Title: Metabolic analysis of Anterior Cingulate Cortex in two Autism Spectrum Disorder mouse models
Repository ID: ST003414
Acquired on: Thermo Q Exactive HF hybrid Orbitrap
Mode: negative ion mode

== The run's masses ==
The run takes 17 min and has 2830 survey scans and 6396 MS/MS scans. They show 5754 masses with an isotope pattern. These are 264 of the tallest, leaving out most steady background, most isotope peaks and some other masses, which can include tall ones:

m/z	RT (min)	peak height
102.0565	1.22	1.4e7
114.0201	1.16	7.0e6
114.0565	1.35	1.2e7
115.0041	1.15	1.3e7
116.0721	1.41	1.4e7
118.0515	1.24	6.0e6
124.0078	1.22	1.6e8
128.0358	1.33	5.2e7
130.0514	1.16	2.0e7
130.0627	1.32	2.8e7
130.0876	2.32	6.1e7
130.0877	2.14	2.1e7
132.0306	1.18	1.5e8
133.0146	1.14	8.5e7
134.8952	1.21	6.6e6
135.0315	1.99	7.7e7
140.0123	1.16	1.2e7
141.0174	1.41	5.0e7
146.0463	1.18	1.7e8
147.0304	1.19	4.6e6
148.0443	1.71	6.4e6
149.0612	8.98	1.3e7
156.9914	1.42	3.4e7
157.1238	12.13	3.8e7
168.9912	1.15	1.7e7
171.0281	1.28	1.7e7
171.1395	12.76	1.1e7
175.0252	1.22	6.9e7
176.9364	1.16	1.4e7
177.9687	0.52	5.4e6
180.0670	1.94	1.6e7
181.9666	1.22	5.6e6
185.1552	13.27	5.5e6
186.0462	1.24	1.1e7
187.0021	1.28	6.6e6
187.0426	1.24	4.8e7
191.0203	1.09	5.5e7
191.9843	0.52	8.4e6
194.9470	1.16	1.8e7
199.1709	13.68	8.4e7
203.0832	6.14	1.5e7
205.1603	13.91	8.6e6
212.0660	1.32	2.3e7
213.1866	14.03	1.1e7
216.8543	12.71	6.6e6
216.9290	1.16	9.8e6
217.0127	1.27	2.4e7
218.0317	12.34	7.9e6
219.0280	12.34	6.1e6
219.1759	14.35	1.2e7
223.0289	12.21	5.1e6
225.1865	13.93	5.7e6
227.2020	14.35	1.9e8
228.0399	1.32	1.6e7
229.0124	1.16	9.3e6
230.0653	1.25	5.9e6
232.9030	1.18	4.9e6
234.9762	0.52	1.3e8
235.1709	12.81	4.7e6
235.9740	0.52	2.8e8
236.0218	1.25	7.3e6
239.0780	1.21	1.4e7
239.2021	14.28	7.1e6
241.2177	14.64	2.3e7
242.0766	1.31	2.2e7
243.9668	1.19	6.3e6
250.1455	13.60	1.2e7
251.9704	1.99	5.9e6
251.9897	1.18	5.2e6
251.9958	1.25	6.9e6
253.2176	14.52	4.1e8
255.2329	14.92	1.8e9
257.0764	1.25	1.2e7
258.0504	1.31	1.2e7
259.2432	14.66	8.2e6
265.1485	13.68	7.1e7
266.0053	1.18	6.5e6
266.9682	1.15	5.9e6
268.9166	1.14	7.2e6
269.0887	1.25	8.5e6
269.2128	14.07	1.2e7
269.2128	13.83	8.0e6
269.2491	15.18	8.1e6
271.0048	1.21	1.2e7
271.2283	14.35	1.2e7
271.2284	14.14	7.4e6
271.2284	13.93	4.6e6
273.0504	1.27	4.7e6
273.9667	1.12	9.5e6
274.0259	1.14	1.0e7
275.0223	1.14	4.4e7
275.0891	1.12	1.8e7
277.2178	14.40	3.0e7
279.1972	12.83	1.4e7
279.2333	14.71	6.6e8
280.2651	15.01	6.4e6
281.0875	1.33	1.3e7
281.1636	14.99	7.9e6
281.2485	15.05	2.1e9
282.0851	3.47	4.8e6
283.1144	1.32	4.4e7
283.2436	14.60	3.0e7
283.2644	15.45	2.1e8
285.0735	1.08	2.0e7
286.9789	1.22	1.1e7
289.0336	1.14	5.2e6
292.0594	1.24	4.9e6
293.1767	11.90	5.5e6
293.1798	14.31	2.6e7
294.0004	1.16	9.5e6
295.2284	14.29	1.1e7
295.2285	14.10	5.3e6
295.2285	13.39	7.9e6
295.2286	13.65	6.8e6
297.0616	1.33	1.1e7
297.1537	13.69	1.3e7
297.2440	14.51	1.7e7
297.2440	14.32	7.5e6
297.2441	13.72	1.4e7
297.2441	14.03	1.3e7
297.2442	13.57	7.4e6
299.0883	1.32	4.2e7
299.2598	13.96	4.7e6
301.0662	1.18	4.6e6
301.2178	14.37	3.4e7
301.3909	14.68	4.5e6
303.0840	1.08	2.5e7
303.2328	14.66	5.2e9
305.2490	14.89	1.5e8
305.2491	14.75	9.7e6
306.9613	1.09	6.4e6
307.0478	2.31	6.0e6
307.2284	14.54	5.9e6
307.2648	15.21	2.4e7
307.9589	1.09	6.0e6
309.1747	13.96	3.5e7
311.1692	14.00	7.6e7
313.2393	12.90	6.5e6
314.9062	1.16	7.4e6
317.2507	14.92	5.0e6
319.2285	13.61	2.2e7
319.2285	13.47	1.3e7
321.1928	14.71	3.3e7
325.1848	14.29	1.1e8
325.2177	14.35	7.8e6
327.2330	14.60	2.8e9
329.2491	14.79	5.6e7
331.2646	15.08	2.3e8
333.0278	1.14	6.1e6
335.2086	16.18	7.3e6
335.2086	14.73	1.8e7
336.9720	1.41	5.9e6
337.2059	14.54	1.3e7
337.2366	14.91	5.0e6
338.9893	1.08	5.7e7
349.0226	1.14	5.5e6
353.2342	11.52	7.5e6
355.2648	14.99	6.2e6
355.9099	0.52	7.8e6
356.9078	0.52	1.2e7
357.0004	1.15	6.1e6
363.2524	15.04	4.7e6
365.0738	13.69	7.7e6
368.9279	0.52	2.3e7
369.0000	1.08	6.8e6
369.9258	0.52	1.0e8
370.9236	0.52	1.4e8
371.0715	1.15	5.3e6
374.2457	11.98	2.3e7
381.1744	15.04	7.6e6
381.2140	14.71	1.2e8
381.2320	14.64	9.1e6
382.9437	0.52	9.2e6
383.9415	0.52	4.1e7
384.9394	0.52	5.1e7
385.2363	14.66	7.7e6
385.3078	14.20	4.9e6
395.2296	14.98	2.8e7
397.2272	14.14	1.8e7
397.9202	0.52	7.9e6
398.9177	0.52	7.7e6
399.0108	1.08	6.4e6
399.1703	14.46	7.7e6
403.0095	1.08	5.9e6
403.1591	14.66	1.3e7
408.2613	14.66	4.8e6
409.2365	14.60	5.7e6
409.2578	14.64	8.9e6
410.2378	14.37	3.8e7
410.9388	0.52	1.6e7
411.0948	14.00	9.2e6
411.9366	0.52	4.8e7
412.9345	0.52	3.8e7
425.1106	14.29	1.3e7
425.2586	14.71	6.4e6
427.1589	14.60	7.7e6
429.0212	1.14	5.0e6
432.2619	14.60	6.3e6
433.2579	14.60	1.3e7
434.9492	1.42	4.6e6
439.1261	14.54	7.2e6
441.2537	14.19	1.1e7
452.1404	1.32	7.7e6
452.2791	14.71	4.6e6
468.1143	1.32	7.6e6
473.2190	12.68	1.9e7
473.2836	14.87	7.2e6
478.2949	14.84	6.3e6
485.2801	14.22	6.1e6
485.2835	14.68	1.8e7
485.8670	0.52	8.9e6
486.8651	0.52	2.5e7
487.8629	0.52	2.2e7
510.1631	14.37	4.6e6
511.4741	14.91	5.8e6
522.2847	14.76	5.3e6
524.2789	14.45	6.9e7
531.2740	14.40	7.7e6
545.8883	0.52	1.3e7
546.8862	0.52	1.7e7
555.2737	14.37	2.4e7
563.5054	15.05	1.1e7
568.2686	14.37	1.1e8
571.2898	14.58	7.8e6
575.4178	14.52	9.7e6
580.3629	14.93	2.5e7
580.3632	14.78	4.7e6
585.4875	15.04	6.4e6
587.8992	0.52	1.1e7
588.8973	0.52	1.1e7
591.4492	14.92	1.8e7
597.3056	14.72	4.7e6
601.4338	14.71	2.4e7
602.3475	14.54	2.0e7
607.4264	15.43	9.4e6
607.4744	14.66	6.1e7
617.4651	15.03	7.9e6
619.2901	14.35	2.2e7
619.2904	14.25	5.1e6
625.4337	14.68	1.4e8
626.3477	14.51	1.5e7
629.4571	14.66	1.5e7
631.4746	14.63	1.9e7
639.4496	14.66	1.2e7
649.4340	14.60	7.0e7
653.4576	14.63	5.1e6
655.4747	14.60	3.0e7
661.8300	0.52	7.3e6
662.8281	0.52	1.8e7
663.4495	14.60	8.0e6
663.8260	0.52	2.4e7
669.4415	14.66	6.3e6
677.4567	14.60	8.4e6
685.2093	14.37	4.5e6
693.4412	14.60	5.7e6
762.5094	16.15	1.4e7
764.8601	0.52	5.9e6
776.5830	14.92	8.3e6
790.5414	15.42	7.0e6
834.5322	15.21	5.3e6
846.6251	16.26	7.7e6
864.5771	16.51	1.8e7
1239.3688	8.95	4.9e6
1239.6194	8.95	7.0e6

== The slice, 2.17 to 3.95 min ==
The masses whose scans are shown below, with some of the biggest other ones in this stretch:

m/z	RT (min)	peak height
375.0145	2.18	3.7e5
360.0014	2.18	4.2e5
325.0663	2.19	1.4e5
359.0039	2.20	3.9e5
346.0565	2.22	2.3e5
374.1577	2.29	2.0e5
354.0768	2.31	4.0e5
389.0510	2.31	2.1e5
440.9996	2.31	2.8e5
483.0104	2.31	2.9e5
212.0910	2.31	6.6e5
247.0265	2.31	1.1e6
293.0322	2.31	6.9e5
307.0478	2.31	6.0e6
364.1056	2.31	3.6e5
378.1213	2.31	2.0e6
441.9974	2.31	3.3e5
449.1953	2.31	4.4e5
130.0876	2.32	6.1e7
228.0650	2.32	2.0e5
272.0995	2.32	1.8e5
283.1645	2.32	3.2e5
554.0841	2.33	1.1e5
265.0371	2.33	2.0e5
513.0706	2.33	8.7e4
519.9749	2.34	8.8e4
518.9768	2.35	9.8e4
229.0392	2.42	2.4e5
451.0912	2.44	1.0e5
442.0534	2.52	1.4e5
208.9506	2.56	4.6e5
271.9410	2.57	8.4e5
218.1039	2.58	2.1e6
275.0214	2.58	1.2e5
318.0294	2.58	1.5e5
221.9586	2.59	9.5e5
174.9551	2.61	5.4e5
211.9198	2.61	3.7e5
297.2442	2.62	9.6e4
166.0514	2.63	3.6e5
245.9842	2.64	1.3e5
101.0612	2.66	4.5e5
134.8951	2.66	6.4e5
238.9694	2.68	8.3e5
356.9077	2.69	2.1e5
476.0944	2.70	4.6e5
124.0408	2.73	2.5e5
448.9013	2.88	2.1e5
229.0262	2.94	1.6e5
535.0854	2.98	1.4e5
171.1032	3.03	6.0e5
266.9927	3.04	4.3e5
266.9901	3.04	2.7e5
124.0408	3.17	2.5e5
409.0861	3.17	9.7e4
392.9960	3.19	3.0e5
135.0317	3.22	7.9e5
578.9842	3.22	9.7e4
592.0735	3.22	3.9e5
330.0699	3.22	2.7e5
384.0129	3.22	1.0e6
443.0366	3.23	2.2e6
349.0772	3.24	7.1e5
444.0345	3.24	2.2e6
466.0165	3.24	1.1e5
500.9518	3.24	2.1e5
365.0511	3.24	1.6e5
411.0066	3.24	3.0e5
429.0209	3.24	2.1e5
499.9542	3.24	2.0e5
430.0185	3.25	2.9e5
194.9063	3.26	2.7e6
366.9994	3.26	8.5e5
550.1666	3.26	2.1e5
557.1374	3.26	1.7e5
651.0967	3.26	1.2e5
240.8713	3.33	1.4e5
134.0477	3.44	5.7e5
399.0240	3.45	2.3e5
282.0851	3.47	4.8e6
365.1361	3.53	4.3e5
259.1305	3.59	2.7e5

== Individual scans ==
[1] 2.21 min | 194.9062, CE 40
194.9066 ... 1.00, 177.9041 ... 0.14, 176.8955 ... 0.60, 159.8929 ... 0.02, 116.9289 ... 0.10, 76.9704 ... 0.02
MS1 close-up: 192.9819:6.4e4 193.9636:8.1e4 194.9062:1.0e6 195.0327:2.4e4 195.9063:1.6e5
Reads as inorganic or metal-containing ion. (p = 0.80)

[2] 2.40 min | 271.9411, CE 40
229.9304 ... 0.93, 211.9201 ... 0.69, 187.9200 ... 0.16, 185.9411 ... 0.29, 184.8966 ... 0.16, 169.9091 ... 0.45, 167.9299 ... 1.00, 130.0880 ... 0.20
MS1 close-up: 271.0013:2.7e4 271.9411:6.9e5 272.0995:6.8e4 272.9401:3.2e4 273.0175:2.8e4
Reads as inorganic or metal-containing ion. (p = 0.80)

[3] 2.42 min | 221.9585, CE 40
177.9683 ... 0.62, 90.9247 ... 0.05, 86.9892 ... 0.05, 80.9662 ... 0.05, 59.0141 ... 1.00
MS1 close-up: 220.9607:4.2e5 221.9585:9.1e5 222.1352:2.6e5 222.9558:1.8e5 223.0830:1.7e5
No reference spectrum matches. No formula scored well. Mass differences fit CO2 to 177.9683.

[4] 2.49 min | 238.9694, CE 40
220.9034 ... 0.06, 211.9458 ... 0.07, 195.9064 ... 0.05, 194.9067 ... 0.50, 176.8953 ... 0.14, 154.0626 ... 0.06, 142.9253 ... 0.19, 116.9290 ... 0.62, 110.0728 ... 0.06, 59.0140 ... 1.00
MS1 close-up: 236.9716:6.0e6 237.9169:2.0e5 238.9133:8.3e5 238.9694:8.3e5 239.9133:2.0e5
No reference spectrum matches. No formula scored well. The spectrum may be mixed.

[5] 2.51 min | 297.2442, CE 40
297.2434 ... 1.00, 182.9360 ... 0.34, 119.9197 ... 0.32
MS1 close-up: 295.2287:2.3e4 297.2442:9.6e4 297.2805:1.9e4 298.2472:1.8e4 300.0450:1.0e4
Ion formula probably C18H33O3-. A better scan would help confirm this.

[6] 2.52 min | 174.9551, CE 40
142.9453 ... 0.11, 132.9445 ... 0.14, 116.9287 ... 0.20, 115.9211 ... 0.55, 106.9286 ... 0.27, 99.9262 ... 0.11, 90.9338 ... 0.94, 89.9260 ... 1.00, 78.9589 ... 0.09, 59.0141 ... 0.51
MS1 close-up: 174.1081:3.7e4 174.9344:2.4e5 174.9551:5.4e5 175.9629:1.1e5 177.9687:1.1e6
Reads as inorganic or metal-containing ion. (p = 0.80)

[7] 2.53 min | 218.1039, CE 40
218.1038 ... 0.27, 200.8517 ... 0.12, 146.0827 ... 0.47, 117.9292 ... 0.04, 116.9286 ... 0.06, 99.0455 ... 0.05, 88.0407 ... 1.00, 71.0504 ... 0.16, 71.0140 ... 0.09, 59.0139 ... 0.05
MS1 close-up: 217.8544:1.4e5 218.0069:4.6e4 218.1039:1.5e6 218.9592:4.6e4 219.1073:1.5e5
pantothenic acid, C9H17NO5, [M-H]-, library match (level 2). SMILES CC(C)(CO)C(O)C(=O)NCCC(=O)O. Belongs to Organooxygen compounds.
Fragment ions:
59.0139: C2H3O2- acetate or sugar cross-ring ion
71.0140: C3H3O2-
71.0504: C4H7O- (*C(C)(C)CO)
88.0407: C3H6NO2-
99.0455: C5H7O2-
146.0827: C6H12NO3- (*NC(=O)C(O)C(C)(C)CO)
218.1038: C9H16NO5- precursor

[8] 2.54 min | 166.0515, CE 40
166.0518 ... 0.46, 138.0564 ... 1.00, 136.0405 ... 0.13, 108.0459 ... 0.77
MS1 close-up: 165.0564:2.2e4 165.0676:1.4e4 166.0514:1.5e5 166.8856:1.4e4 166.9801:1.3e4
Tentatively Pyridoxal, Cc1ncc(CO)c(C=O)c1O (C8H9NO3, [M-H]-). (p = 0.69). Class: Pyridines and derivatives.
Fragment ions:
108.0459: C6H6NO- (loss of C2H2O2)
136.0405: C7H6NO2- (loss of CH2O)
138.0564: C7H8NO2- (loss of CO)
166.0518: C8H8NO3- precursor
Candidates for C8H9NO3 [M-H]-, with the chance of each:
Pyridoxal, Cc1ncc(CO)c(C=O)c1O 0.69
6-methyl-1,3-dihydrofuro[3,4-c]pyridine-3,7-diol, Cc1ncc2c(c1O)COC2O 0.07
3-hydroxy-5-(hydroxymethyl)-4-methylpyridine-2-carbaldehyde, Cc1c(CO)cnc(C=O)c1O 0.04
something else 0.20

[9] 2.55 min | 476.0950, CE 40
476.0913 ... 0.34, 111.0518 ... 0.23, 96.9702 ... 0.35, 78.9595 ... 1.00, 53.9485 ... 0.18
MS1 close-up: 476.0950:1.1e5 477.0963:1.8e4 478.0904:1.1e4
Reads as inorganic or metal-containing ion. A better scan would help confirm this. (p = 0.78)

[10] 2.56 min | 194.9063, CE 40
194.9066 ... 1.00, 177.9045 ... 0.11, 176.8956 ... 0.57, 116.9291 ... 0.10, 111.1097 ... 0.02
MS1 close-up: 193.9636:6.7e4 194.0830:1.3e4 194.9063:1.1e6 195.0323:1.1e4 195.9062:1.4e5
Reads as inorganic or metal-containing ion. (p = 0.80)

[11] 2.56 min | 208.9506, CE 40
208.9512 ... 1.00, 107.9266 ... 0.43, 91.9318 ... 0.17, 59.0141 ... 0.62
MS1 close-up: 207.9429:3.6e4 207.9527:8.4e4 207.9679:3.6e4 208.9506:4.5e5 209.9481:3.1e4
Reads as inorganic or metal-containing ion. (p = 0.80)

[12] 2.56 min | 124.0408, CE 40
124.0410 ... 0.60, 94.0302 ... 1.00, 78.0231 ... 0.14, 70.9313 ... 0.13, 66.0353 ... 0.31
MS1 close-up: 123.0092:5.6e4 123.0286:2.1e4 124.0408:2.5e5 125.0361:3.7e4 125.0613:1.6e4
Composition C6H6NO2-; not identified further. (p = 1.00).
Fragment ions:
66.0353: C4H4N- (loss of C2H2O2)
94.0302: C5H4NO- (loss of CH2O)
124.0410: C6H6NO2- precursor

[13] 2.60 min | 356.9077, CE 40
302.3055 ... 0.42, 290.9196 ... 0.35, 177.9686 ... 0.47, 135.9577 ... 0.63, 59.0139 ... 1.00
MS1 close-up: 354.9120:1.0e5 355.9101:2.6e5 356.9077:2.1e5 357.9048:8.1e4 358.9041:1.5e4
Reads as inorganic or metal-containing ion. A better scan would help confirm this. (p = 0.78)

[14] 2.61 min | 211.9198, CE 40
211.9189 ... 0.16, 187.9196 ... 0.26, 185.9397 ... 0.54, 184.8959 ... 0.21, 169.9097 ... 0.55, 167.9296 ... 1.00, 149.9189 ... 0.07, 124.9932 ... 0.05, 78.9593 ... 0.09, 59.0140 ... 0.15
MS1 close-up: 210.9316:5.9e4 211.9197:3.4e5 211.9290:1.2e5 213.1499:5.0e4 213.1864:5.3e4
Reads as inorganic or metal-containing ion. (p = 0.80)

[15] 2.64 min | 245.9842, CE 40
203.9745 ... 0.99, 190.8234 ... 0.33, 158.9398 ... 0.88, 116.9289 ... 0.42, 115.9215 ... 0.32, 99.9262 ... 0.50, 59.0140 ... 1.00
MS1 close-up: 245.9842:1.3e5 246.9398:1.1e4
Reads as inorganic or metal-containing ion. (p = 0.80)

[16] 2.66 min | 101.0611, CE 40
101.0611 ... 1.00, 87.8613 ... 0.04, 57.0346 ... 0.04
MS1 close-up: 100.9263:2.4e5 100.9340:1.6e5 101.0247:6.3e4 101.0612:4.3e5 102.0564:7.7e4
Ion C5H9O2-, likely [M-H]- of C5H10O2; structure open. A better scan would help confirm this. (p = 0.71) The spectrum may be mixed.
Fragment ions:
57.0346: C3H5O- (loss of C2H4O)
101.0611: C5H9O2- precursor
Candidates for C5H10O2 [M-H]-, with the chance of each:
isovalerate, CC(C)CC(=O)O 0.29
Pivalic acid, CC(C)(C)C(=O)O 0.08
something else 0.63

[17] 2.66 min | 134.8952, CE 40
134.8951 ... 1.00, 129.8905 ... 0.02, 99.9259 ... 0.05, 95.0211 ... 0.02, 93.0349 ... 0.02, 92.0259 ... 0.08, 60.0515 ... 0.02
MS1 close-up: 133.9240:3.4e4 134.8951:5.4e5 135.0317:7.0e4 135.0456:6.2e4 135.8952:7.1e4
Reads as inorganic or metal-containing ion. A better scan would help confirm this. (p = 0.75)

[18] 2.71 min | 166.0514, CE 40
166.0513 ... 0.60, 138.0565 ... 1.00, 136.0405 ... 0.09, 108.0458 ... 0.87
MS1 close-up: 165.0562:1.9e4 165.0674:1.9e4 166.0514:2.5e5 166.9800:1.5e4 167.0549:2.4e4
Tentatively Pyridoxal, Cc1ncc(CO)c(C=O)c1O (C8H9NO3, [M-H]-). (p = 0.69). Class: Pyridines and derivatives.
Fragment ions:
108.0458: C6H6NO- (loss of C2H2O2)
136.0405: C7H6NO2- (loss of CH2O)
138.0565: C7H8NO2- (loss of CO)
166.0513: C8H8NO3- precursor
Candidates for C8H9NO3 [M-H]-, with the chance of each:
Pyridoxal, Cc1ncc(CO)c(C=O)c1O 0.69
6-methyl-1,3-dihydrofuro[3,4-c]pyridine-3,7-diol, Cc1ncc2c(c1O)COC2O 0.07
3-hydroxy-5-(hydroxymethyl)-4-methylpyridine-2-carbaldehyde, Cc1c(CO)cnc(C=O)c1O 0.04
something else 0.20

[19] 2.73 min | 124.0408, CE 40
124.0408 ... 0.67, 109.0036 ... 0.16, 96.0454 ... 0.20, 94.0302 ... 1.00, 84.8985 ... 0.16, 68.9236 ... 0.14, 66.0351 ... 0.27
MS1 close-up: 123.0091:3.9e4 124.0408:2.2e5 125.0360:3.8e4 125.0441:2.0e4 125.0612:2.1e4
Composition C6H6NO2-; not identified further. (p = 1.00). Class: Organooxygen compounds.
Fragment ions:
66.0351: C4H4N- (loss of C2H2O2)
94.0302: C5H4NO- (loss of CH2O)
96.0454: C5H6NO- (loss of CO)
124.0408: C6H6NO2- precursor

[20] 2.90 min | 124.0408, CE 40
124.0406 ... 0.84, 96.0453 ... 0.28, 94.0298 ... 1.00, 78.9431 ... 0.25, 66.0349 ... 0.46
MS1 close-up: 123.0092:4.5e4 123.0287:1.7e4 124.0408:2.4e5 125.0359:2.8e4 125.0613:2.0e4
Composition C6H6NO2-; not identified further. (p = 1.00). Class: Organooxygen compounds.
Fragment ions:
66.0349: C4H4N- (loss of C2H2O2)
94.0298: C5H4NO- (loss of CH2O)
96.0453: C5H6NO- (loss of CO)
124.0406: C6H6NO2- precursor

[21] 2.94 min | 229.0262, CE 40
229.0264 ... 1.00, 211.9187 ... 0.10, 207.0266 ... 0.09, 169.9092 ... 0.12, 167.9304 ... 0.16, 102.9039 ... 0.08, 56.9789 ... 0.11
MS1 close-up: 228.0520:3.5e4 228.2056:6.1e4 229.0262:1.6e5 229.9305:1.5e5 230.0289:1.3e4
Reads as inorganic or metal-containing ion. (p = 0.65)

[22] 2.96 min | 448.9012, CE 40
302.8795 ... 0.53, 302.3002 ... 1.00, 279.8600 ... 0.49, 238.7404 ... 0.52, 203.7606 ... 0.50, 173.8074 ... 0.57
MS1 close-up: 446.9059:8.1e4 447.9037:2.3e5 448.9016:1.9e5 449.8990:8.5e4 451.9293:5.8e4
Reads as inorganic or metal-containing ion. (p = 0.65)

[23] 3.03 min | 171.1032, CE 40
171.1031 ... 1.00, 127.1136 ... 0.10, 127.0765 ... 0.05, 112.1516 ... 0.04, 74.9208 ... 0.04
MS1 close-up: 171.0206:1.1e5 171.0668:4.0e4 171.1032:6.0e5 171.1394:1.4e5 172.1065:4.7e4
Composition C9H15O3-; not identified further. (p = 0.98).
Fragment ions:
127.0765: C7H11O2- (loss of C2H4O)
127.1136: C8H15O- (loss of CO2)
171.1031: C9H15O3- precursor

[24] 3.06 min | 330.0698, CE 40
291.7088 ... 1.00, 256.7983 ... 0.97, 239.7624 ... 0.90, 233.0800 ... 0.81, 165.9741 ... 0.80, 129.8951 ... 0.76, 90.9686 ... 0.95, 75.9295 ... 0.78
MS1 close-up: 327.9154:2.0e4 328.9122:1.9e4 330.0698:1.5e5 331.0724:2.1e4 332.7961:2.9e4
Reads as inorganic or metal-containing ion. (p = 0.65)

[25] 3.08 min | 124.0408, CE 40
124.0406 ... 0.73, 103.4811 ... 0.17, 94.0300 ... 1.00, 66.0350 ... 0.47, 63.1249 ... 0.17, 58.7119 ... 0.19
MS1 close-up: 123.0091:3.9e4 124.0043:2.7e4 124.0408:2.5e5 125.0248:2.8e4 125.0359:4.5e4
Composition C6H6NO2-; not identified further. (p = 1.00). Class: Organooxygen compounds.
Fragment ions:
66.0350: C4H4N- (loss of C2H2O2)
94.0300: C5H4NO- (loss of CH2O)
124.0406: C6H6NO2- precursor

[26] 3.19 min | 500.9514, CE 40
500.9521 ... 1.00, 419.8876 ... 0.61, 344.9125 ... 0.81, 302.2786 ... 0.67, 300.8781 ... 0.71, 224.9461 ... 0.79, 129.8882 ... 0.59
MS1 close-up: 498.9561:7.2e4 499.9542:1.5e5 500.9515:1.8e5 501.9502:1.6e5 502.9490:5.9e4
Reads as inorganic or metal-containing ion. (p = 0.65)

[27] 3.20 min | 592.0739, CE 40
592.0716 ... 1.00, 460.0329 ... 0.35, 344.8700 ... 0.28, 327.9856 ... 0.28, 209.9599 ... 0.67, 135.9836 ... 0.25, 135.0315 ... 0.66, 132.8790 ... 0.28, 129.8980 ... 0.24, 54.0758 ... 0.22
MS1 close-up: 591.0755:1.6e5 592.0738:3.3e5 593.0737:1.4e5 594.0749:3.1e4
Reads as inorganic or metal-containing ion. (p = 0.65)

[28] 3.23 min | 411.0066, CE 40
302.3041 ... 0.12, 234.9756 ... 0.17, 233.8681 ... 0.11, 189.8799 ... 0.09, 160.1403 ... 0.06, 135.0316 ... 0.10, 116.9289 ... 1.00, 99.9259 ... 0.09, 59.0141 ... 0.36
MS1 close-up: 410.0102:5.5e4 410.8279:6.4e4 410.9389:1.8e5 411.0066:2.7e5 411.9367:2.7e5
Reads as inorganic or metal-containing ion. (p = 0.65)

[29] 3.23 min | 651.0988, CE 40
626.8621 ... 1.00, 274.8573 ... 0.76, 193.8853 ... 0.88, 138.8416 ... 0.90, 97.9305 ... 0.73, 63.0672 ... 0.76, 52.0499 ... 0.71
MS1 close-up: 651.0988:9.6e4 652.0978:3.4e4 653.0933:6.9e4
Reads as inorganic or metal-containing ion. (p = 0.65)

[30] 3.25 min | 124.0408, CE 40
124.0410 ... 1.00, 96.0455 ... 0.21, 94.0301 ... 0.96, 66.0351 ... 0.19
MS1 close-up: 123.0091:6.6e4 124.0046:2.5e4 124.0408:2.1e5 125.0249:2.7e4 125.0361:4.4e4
Composition C6H6NO2-; not identified further. (p = 1.00). Class: Organooxygen compounds.
Fragment ions:
66.0351: C4H4N- (loss of C2H2O2)
94.0301: C5H4NO- (loss of CH2O)
96.0455: C5H6NO- (loss of CO)
124.0410: C6H6NO2- precursor

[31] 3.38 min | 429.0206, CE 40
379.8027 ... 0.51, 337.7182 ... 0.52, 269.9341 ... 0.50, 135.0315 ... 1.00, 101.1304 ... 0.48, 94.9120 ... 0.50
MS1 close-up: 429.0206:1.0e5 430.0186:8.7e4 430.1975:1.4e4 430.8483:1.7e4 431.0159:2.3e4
Reads as inorganic or metal-containing ion. (p = 0.65)

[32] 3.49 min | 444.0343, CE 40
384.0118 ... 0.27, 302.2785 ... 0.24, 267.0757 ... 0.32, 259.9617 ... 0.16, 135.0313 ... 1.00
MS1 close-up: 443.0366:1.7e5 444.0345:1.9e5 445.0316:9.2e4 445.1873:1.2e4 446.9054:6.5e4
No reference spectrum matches. No formula scored well.

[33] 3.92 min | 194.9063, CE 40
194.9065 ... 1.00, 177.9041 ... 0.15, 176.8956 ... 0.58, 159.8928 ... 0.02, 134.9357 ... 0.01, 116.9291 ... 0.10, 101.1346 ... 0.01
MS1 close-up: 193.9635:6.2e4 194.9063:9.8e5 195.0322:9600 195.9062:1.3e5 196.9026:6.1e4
Reads as inorganic or metal-containing ion. (p = 0.80)

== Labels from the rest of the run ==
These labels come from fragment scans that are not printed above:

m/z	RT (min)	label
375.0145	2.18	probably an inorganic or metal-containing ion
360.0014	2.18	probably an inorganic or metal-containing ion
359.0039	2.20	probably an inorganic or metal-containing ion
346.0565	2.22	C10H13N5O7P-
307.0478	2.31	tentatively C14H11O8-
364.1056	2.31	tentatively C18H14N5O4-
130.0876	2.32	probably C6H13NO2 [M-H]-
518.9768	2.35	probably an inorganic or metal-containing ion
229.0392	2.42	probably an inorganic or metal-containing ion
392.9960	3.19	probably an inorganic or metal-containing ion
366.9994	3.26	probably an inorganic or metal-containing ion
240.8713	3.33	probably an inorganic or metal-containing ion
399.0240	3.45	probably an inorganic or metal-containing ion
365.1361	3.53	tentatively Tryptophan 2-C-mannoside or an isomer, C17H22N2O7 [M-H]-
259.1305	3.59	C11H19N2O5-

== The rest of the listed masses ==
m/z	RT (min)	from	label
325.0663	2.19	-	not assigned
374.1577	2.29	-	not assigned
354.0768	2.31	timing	probably [M+Cl]- of the molecule that gives 364.1056 (tentatively C17H13N5O2)
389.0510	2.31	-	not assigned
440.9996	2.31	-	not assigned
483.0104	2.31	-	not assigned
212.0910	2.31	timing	probably [M-H+CH3COONa]- of the molecule that gives 130.0876 (C6H13NO2)
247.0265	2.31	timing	probably [M-H]- of the molecule that gives 307.0478 (tentatively C12H8O6)
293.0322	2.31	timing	probably [M+HCOO]- of the molecule that gives 307.0478 (tentatively C12H8O6)
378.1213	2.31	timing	probably [M+CH3COO]- of the molecule that gives 364.1056 (tentatively C17H13N5O2)
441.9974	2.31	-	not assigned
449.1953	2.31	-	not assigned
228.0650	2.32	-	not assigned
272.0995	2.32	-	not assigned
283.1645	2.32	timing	probably [2M+Na-2H]- of the molecule that gives 130.0876 (C6H13NO2)
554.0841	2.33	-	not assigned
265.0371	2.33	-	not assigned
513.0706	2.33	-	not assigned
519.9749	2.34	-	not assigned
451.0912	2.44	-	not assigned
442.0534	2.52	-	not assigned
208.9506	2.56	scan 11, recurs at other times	probably an inorganic or metal-containing ion (perhaps background, or a peak's tail)
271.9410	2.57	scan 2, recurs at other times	probably an inorganic or metal-containing ion (perhaps background, or a peak's tail)
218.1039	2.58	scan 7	putatively pantothenic acid, C9H17NO5 [M-H]-
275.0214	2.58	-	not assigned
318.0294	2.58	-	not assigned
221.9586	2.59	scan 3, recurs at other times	not assigned (perhaps background, or a peak's tail)
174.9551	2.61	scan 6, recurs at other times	probably an inorganic or metal-containing ion (perhaps background, or a peak's tail)
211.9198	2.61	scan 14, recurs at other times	probably an inorganic or metal-containing ion (perhaps background, or a peak's tail)
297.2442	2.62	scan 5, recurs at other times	tentatively C18H33O3- (perhaps background, or a peak's tail)
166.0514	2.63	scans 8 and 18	tentatively Pyridoxal, C8H9NO3 [M-H]-
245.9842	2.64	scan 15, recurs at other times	probably an inorganic or metal-containing ion (perhaps background, or a peak's tail)
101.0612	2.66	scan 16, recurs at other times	probably C5H10O2 [M-H]- (the spectrum may be mixed) (perhaps background, or a peak's tail)
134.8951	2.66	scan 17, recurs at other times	probably an inorganic or metal-containing ion (perhaps background, or a peak's tail)
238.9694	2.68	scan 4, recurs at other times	not assigned (perhaps background, or a peak's tail)
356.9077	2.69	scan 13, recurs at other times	probably an inorganic or metal-containing ion (perhaps background, or a peak's tail)
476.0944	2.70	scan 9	probably an inorganic or metal-containing ion
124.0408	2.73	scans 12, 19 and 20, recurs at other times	C6H6NO2- (perhaps background, or a peak's tail)
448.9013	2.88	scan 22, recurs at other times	probably an inorganic or metal-containing ion (perhaps background, or a peak's tail)
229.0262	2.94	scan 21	probably an inorganic or metal-containing ion
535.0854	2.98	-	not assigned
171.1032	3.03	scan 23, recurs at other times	C9H15O3- (perhaps background, or a peak's tail)
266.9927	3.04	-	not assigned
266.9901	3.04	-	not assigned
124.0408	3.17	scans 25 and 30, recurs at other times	C6H6NO2- (perhaps background, or a peak's tail)
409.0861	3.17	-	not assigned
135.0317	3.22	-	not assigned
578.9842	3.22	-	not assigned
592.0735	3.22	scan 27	probably an inorganic or metal-containing ion
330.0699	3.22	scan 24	probably an inorganic or metal-containing ion
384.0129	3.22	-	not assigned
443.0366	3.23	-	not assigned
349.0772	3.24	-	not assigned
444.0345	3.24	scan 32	not assigned
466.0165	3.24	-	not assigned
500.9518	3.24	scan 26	probably an inorganic or metal-containing ion
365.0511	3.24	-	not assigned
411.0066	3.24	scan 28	probably an inorganic or metal-containing ion
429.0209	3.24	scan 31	probably an inorganic or metal-containing ion
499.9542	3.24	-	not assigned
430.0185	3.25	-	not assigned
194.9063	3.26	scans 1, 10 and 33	probably an inorganic or metal-containing ion
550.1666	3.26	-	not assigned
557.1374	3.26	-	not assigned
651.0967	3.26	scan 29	probably an inorganic or metal-containing ion
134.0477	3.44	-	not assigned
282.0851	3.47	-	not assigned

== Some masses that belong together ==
- At 2.31 min, 3 masses probably come from one molecule, C12H8O6: 307.0478 [M+CH3COO]-, 247.0265 [M-H]- and 293.0322 [M+HCOO]-.
- At 2.31 min, 3 masses probably come from one molecule, C17H13N5O2: 364.1056 [M+HCOO]-, 378.1213 [M+CH3COO]- and 354.0768 [M+Cl]-.
- At 2.32 min, 3 masses probably come from one molecule, C6H13NO2: 130.0876 [M-H]-, 212.0910 [M-H+CH3COONa]- and 283.1645 [2M+Na-2H]-.